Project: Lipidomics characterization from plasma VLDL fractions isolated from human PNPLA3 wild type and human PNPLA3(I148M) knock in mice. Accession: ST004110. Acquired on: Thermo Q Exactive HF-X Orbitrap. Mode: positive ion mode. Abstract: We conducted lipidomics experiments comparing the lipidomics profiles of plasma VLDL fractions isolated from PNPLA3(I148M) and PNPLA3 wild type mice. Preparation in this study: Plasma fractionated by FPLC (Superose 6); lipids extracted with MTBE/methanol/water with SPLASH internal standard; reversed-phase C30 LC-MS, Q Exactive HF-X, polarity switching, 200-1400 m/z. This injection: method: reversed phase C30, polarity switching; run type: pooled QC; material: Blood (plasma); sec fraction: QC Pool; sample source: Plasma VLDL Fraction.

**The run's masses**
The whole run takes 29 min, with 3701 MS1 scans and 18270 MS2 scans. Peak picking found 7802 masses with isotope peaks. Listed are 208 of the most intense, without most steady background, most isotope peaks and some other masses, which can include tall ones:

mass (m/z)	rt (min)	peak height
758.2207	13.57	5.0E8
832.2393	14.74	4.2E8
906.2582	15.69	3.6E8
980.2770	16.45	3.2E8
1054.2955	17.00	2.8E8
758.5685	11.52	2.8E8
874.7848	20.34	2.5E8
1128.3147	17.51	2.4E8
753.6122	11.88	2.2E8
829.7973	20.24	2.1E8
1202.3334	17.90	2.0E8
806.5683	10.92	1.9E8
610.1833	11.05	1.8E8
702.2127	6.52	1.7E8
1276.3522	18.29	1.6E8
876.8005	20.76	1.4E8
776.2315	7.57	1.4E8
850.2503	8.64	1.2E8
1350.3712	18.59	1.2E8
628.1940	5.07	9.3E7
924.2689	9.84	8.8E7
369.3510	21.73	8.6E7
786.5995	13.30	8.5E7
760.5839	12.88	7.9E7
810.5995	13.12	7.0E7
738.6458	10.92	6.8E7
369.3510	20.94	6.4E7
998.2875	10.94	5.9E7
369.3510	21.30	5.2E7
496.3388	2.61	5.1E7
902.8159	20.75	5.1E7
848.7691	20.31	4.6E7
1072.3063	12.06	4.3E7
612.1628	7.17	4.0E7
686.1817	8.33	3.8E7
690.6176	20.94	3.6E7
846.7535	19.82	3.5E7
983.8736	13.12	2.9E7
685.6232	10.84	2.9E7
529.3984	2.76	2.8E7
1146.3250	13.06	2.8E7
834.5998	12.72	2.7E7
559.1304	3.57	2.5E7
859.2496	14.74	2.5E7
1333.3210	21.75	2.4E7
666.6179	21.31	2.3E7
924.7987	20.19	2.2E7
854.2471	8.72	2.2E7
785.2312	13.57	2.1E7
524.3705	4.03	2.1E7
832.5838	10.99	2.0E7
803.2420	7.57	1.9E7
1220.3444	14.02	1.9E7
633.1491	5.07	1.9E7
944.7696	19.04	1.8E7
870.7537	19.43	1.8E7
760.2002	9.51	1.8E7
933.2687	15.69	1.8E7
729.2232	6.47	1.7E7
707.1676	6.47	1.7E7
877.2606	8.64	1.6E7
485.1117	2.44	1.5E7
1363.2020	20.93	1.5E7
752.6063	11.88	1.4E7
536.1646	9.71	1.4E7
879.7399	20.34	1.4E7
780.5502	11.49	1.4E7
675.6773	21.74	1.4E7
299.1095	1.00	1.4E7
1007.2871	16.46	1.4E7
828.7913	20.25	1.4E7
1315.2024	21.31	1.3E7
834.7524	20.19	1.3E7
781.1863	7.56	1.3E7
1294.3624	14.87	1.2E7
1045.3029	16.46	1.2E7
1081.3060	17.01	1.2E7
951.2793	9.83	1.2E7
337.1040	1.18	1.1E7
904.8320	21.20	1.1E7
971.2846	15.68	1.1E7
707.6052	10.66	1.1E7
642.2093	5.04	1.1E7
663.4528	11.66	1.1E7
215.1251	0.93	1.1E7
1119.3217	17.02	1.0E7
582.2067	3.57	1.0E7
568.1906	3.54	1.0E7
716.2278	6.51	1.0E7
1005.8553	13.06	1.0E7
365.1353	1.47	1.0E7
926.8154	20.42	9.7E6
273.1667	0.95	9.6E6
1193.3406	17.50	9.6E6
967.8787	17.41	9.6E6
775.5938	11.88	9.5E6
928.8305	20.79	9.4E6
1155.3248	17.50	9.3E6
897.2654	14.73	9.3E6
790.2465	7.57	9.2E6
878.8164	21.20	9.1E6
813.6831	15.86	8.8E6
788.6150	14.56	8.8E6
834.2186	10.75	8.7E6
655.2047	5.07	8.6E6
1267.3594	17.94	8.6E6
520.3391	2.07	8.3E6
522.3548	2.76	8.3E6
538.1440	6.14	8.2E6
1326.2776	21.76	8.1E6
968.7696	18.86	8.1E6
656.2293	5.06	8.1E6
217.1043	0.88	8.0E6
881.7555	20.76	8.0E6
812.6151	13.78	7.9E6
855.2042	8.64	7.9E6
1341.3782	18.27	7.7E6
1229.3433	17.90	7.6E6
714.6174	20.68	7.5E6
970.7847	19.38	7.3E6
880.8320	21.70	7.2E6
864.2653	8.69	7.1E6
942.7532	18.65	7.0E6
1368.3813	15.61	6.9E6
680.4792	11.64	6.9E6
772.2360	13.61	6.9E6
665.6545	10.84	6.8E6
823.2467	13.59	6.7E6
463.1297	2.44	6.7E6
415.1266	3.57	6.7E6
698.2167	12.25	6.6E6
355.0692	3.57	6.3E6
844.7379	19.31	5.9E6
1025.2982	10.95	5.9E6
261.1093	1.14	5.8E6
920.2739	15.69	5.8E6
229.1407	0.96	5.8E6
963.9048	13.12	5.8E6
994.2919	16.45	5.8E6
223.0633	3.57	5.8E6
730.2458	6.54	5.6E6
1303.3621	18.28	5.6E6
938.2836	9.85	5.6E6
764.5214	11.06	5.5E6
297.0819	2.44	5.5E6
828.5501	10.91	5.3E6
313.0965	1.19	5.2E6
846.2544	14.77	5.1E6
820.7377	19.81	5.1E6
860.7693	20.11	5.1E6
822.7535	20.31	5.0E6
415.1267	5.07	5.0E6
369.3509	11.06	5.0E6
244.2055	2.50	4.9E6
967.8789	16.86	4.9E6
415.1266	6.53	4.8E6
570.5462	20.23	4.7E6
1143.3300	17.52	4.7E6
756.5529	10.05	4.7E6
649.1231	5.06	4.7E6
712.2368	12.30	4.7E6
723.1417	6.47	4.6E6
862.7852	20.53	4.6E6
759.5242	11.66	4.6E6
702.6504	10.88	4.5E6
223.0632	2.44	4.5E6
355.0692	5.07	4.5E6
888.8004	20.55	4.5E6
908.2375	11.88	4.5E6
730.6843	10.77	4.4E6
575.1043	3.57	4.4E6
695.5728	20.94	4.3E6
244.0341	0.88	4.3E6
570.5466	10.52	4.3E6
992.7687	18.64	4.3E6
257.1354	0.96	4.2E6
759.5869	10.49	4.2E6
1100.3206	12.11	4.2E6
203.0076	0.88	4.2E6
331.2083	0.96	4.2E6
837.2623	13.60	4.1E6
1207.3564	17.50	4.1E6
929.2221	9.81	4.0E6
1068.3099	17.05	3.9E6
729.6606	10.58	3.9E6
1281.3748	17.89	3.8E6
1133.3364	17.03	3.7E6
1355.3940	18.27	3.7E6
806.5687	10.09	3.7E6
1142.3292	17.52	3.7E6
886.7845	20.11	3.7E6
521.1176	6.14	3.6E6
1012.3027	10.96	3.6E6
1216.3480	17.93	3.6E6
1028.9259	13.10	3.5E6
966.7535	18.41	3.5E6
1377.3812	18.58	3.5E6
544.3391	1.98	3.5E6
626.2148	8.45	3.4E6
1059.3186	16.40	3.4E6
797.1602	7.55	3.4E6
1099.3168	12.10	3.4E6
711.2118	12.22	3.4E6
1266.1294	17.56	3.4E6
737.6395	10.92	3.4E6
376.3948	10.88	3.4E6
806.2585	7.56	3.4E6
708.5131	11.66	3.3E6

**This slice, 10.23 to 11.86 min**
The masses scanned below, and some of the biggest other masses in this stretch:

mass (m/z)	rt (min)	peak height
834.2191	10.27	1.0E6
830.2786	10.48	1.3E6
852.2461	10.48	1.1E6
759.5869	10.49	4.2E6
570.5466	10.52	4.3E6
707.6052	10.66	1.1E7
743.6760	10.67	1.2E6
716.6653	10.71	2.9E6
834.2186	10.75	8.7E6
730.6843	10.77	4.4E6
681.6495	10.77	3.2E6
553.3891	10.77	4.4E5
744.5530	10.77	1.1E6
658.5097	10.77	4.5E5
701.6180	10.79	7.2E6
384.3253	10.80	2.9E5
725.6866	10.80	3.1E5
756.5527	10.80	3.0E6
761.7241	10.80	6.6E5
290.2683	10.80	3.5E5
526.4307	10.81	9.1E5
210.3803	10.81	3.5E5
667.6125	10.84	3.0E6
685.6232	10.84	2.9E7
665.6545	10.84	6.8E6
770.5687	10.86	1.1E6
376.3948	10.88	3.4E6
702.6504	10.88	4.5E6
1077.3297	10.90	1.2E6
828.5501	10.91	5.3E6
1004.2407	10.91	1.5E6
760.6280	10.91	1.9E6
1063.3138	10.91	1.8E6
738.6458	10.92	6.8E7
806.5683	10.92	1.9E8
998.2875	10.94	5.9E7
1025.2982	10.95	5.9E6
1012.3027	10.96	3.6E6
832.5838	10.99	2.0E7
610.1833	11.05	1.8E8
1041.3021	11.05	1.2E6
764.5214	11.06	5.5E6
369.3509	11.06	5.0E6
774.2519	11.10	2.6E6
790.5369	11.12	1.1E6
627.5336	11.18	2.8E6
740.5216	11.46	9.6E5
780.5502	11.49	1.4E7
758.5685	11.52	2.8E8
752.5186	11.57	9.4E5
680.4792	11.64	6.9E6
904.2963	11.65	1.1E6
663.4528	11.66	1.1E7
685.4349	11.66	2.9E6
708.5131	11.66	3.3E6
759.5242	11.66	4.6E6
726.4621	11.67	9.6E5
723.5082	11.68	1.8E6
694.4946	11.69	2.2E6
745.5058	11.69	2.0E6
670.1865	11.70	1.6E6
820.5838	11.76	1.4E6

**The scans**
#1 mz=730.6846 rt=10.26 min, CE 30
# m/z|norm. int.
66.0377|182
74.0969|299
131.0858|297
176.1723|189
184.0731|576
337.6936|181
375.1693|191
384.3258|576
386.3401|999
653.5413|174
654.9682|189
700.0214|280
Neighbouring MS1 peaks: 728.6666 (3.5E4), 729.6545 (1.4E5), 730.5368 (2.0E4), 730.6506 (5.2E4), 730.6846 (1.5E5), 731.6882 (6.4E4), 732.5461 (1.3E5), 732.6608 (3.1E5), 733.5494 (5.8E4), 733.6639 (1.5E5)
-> By mass alone: 131.0858 C10H11+, 74.0969 C4H12N+.

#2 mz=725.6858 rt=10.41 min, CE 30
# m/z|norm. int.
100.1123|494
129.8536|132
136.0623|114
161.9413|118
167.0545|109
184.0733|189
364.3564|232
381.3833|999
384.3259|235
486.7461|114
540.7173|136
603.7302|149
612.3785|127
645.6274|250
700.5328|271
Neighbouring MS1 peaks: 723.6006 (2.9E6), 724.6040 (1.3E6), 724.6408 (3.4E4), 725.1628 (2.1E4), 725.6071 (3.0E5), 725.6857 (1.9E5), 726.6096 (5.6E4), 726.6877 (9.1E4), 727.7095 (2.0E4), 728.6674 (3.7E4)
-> By mass alone: 136.0623 C5H6N5+, 100.1123 C6H14N+. The spectrum may be mixed.

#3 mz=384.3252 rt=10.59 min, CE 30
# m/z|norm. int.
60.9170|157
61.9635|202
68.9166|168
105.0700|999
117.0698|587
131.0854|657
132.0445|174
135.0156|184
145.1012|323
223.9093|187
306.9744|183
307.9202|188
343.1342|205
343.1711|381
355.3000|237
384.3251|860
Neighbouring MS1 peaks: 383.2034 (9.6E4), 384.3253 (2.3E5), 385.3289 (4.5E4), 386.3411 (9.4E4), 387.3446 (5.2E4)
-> Composition C26H42NO+; not identified further. Estimated probability 0.91.
Annotated peaks:
  105.0700 C8H9+
  117.0698 C9H9+
  131.0854 C10H11+
  132.0445 C8H6NO+
  145.1012 C11H13+
  355.3000 C25H39O+ (loss of CH3N)
  384.3251 C26H42NO+ precursor

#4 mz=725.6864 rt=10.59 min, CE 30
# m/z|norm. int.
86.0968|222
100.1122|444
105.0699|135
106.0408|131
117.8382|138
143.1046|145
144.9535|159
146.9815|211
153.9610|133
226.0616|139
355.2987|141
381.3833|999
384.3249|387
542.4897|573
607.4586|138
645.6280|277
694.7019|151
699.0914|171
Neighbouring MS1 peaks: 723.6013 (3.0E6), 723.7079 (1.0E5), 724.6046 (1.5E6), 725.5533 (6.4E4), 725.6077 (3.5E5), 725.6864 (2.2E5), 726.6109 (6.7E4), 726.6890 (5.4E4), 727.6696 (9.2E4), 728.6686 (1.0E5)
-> By mass alone: 105.0699 C8H9+, 100.1122 C6H14N+, 86.0968 C5H12N+. Commonly read as 86.0968 (leucine or isoleucine immonium), though other structures fit. The spectrum may be mixed.

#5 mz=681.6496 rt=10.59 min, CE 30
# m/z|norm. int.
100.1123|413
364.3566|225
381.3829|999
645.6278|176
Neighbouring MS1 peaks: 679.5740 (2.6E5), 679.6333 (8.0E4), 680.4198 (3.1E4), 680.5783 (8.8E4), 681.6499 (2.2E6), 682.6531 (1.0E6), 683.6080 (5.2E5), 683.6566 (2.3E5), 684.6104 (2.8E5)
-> Composition C42H85N2O4+; not identified further.

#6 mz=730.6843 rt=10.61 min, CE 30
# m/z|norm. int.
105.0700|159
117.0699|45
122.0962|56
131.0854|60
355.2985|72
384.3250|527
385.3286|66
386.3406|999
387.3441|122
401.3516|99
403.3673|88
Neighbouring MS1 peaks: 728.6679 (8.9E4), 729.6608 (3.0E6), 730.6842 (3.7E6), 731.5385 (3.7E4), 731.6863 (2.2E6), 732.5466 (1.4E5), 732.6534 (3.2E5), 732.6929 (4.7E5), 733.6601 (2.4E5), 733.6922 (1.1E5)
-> By mass alone: 131.0854 C10H11+, 122.0962 C8H12N+, 105.0700 C8H9+.

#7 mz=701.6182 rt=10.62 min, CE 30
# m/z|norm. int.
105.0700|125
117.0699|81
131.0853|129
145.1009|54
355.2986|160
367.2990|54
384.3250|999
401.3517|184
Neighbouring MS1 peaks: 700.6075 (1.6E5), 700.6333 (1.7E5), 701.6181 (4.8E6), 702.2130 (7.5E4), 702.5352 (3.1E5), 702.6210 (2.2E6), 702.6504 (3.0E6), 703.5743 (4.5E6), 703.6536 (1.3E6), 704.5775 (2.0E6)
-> Best ion formula, uncertain: C44H81N2O4+. Estimated probability 0.67. Class: Fatty Acyls.
Structure candidates for C44H80N2O4 [M+H]+, most likely first:
  CCCCCCC(O)CCCCCCCCCCC(=O)NCc1cccc(CNC(=O)CCCCCCCCCCC(O)CCCCCC)c1 0.51
  none of these 0.49
Annotated peaks:
  105.0700 C8H9+
  117.0699 C9H9+
  131.0853 C10H11+
  145.1009 C11H13+
  367.2990 C26H39O+

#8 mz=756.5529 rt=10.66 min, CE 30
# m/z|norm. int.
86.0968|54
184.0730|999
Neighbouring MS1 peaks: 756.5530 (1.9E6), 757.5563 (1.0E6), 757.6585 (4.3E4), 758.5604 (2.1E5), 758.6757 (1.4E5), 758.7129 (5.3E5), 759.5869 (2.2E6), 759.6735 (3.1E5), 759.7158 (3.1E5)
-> Lipid: PC 34:3 (C42H78NO8P, [M+H]+).
Annotated peaks:
  86.0968 C5H12N+
  184.0730 C5H15NO4P+

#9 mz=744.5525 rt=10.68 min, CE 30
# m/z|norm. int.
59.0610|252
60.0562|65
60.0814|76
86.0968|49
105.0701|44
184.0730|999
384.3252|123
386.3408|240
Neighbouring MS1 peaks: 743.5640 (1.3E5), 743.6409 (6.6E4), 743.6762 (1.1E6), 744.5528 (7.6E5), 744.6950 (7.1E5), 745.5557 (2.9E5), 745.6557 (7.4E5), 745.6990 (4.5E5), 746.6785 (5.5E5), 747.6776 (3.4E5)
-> Composition C41H79NO8P+; not identified further. Estimated probability 1.00. Class: Glycerophospholipids.
Annotated peaks:
  60.0814 C3H10N+
  86.0968 C5H12N+
  105.0701 C8H9+
  184.0730 C5H15NO4P+

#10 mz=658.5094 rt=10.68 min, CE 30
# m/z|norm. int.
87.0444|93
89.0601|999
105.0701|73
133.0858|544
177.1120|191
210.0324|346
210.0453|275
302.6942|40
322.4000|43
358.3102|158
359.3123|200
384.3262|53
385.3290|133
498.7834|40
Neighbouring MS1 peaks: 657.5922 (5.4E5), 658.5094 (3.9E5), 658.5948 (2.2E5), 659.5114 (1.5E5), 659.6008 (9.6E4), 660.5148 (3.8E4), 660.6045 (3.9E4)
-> C33H72NO11+; most likely C33H68O11 as [M+NH4]+. No structure assigned. Estimated probability 0.74.
Structure candidates for C33H68O11 [M+NH4]+, most likely first:
  C13-Alcohol-10-ethoxylate, CCCCCCCCCCCCCOCCOCCOCCOCCOCCOCCOCCOCCOCCOCCO 0.37
  none of these 0.63
Annotated peaks:
  87.0444 C4H7O2+
  89.0601 C4H9O2+
  105.0701 C8H9+
  133.0858 C6H13O3+
  177.1120 C8H17O4+
  358.3102 C24H40NO+

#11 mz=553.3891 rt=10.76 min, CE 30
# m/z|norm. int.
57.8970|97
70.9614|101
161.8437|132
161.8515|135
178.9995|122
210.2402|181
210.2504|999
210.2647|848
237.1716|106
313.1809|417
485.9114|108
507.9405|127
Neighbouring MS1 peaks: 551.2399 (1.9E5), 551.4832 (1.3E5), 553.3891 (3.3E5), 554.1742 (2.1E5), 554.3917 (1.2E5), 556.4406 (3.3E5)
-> Composition C30H58NaO5S+; not identified further. Another ion of the same compound would help confirm this. Much of the strong signal is not assigned to this ion.

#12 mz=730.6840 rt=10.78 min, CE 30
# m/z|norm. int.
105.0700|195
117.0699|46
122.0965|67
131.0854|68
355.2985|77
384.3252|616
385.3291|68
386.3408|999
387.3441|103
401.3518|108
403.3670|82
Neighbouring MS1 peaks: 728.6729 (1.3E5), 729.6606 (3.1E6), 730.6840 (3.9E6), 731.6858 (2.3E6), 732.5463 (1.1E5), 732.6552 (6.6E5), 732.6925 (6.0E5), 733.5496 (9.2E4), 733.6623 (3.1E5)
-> By mass alone: 131.0854 C10H11+, 122.0965 C8H12N+, 105.0700 C8H9+.

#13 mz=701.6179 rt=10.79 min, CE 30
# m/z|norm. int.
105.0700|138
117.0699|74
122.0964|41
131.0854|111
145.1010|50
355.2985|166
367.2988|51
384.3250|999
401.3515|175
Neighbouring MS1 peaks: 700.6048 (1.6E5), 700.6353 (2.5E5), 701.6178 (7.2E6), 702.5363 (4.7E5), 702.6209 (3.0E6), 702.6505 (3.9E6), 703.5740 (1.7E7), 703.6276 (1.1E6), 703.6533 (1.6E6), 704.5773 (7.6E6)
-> Best ion formula, uncertain: C44H81N2O4+. Estimated probability 0.67. Class: Fatty Acyls.
Structure candidates for C44H80N2O4 [M+H]+, most likely first:
  CCCCCCC(O)CCCCCCCCCCC(=O)NCc1cccc(CNC(=O)CCCCCCCCCCC(O)CCCCCC)c1 0.51
  none of these 0.49
Annotated peaks:
  105.0700 C8H9+
  117.0699 C9H9+
  122.0964 C8H12N+
  131.0854 C10H11+
  145.1010 C11H13+
  367.2988 C26H39O+

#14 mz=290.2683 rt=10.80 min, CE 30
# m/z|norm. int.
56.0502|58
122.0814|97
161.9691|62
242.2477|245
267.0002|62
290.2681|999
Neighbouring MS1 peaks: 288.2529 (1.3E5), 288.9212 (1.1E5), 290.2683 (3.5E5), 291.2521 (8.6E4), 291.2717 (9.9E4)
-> Best ion formula, uncertain: C16H36NO3+. Estimated probability 0.72.
Annotated peaks:
  56.0502 C3H6N+
  122.0814 C4H12NO3+
  242.2477 C15H32NO+ (loss of CH4O2)
  290.2681 C16H36NO3+ precursor

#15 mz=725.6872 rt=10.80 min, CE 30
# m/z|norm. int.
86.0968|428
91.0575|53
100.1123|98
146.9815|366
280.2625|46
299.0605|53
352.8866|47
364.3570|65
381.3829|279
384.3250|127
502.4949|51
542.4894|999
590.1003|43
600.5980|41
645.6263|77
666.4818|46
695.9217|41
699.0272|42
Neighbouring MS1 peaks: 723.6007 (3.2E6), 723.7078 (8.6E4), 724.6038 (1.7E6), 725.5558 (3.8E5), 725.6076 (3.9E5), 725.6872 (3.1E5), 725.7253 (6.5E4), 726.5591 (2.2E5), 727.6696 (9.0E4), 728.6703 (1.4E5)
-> By mass alone: 100.1123 C6H14N+, 86.0968 C5H12N+. Commonly read as 86.0968 (leucine or isoleucine immonium), though other structures fit. The spectrum may be mixed.

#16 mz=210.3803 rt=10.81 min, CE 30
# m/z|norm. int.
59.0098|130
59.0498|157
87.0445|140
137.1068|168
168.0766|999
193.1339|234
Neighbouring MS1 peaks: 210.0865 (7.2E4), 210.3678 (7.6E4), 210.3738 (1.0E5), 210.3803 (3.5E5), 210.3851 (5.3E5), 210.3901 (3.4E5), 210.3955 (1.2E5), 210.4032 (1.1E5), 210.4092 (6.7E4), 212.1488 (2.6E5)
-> No confident match or formula. The spectrum may be mixed.

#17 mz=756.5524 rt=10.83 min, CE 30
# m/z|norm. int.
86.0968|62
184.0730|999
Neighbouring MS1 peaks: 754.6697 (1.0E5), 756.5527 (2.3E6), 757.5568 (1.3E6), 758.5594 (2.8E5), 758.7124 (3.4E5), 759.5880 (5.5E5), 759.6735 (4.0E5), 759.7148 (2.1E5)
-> PC 34:3, C42H78NO8P, [M+H]+; phosphatidylcholine by its class-specific fragments.
Annotated peaks:
  86.0968 C5H12N+
  184.0730 C5H15NO4P+

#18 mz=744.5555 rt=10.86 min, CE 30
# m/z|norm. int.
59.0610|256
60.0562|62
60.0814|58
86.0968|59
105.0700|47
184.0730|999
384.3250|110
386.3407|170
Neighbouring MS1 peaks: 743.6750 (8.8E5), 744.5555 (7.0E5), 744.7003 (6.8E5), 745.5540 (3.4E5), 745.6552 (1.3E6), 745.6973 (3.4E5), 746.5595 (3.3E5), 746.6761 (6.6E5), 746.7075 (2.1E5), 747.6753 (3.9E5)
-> Best ion formula, uncertain: C41H79NO8P+. This scan alone may not settle the call. Estimated probability 0.61.
Annotated peaks:
  60.0814 C3H10N+
  86.0968 C5H12N+
  105.0700 C8H9+
  184.0730 C5H15NO4P+

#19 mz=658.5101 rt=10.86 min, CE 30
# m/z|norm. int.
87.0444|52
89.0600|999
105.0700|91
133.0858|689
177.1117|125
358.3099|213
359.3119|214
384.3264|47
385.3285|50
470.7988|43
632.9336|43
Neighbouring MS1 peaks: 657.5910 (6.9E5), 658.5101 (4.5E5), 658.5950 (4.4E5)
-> Composition C33H72NO11+; not identified further. Estimated probability 0.97. Class: Organooxygen compounds.
Annotated peaks:
  87.0444 C4H7O2+
  89.0600 C4H9O2+
  105.0700 C8H9+
  133.0858 C6H13O3+
  177.1117 C8H17O4+
  358.3099 C24H40NO+

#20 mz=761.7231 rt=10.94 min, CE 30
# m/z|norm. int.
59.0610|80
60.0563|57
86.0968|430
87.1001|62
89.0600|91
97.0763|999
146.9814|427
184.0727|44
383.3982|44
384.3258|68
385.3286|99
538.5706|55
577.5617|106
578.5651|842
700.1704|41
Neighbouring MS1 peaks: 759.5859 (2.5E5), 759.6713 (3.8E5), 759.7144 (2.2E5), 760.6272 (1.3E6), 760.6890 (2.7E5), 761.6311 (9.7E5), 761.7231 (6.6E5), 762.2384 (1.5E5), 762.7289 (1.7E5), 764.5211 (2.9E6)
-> By mass alone: 97.0763 C5H9N2+, 89.0600 C4H9O2+, 86.0968 C5H12N+. The spectrum may be mixed.

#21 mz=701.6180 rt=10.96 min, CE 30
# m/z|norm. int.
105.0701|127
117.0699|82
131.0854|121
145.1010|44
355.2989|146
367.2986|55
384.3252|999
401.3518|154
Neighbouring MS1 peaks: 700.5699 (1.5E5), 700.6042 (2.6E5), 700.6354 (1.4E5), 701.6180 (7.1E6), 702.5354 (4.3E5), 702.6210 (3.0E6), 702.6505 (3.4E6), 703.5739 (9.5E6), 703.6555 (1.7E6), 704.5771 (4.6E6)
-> Best ion formula, uncertain: C44H81N2O4+.

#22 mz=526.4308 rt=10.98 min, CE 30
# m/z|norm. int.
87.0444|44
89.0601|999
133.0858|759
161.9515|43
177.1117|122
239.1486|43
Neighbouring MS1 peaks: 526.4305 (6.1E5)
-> C27H60NO8+; most likely C27H56O8 as [M+NH4]+. No structure assigned. Estimated probability 0.95. Class: Organooxygen compounds.
Structure candidates for C27H56O8 [M+NH4]+, most likely first:
  CCCCCCCCCCCCCOCCOCCOCCOCCOCCOCCOCCO 0.19
  CCCCCCCCCCCC(C)OCCOCCOCCOCCOCCOCCOCCO (in silico) 0.10
  none of these 0.71
Annotated peaks:
  87.0444 C4H7O2+
  239.1486 C10H23O6+

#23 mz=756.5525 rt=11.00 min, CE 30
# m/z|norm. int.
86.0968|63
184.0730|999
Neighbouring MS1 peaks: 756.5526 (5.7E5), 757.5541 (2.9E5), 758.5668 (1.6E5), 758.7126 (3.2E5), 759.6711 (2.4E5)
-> phosphatidylcholine; PC 34:3; C42H78NO8P; [M+H]+.
Annotated peaks:
  86.0968 C5H12N+
  184.0730 C5H15NO4P+

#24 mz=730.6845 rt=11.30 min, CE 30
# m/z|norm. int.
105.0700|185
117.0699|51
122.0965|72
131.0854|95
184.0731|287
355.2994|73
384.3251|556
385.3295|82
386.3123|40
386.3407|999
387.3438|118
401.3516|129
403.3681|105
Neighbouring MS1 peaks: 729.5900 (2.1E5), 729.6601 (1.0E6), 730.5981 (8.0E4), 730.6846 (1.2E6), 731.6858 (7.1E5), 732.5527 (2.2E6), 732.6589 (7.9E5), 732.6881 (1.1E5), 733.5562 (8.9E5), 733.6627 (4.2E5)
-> By mass alone: 131.0854 C10H11+, 122.0965 C8H12N+, 117.0699 C9H9+, 105.0700 C8H9+.

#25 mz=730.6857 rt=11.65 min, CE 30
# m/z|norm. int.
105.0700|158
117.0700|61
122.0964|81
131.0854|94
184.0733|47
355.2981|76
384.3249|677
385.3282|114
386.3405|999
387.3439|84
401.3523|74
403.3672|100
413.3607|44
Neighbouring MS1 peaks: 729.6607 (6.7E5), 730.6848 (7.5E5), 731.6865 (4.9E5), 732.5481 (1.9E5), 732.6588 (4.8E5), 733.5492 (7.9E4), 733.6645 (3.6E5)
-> By mass alone: 131.0854 C10H11+, 122.0964 C8H12N+, 117.0700 C9H9+, 105.0700 C8H9+.

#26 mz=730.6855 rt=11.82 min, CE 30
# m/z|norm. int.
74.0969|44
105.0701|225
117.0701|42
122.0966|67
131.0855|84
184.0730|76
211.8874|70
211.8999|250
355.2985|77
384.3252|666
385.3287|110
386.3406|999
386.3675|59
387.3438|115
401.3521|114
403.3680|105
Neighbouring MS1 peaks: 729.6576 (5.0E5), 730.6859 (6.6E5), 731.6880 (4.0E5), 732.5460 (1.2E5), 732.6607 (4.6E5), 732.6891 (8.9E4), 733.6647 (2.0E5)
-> By mass alone: 131.0855 C10H11+, 122.0966 C8H12N+, 105.0701 C8H9+.

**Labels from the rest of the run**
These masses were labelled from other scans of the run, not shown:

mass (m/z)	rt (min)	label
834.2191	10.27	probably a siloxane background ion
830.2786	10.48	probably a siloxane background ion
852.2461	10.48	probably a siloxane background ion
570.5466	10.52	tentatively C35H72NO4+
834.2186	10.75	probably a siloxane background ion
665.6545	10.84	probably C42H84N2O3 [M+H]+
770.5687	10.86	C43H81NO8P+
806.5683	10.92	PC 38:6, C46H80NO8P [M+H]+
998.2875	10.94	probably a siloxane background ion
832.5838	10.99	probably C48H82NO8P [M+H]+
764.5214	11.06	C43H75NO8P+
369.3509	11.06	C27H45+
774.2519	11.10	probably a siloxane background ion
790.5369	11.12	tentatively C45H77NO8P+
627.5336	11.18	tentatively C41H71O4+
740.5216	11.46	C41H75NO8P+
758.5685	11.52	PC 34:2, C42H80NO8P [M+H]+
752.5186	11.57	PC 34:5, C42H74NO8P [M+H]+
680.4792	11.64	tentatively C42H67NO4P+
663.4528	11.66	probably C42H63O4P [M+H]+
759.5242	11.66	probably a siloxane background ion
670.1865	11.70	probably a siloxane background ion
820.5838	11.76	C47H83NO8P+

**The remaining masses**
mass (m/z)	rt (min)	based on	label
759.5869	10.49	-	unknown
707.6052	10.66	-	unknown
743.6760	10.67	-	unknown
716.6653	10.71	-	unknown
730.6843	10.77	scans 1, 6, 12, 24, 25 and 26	unknown
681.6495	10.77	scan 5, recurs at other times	probably C42H85N2O4+ (perhaps background, or a peak's tail)
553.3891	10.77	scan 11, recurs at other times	probably C30H58NaO5S+ (the spectrum may be mixed) (perhaps background, or a peak's tail)
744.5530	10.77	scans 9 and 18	C41H79NO8P+
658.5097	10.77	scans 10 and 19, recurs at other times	probably C33H68O11 [M+NH4]+ (perhaps background, or a peak's tail)
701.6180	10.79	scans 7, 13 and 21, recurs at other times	tentatively C44H81N2O4+ (perhaps background, or a peak's tail)
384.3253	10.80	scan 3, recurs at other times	C26H42NO+ (perhaps background, or a peak's tail)
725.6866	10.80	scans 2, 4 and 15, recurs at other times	unknown (perhaps background, or a peak's tail)
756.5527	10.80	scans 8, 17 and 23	PC 34:3, C42H78NO8P [M+H]+
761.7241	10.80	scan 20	unknown
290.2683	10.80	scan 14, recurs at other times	tentatively C16H36NO3+ (perhaps background, or a peak's tail)
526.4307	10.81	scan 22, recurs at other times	probably C27H56O8 [M+NH4]+ (perhaps background, or a peak's tail)
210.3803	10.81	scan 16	unknown
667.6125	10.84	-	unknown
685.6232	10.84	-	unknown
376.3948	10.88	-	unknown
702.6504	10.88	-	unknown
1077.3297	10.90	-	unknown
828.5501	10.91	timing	probably [M+Na]+ of the molecule that gives 806.5683 (PC 38:6)
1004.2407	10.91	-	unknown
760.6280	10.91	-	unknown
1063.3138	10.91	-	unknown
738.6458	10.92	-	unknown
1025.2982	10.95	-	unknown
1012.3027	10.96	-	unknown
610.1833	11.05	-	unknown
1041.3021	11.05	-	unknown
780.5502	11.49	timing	probably [M+Na]+ of the molecule that gives 758.5685 (PC 34:2)
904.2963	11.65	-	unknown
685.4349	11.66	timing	probably [M+Na]+ of the molecule that gives 663.4528 (C42H63O4P)
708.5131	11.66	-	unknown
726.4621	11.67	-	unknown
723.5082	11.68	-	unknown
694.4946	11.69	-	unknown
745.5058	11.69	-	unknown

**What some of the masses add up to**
- At 10.92 min, 2 masses probably come from one molecule, PC 38:6 (C46H80NO8P): 806.5683 [M+H]+ and 828.5501 [M+Na]+.
- At 11.52 min, 2 masses probably come from one molecule, PC 34:2 (C42H80NO8P): 758.5685 [M+H]+ and 780.5502 [M+Na]+.
- At 11.66 min, 2 masses probably come from one molecule, C42H63O4P: 663.4528 [M+H]+ and 685.4349 [M+Na]+.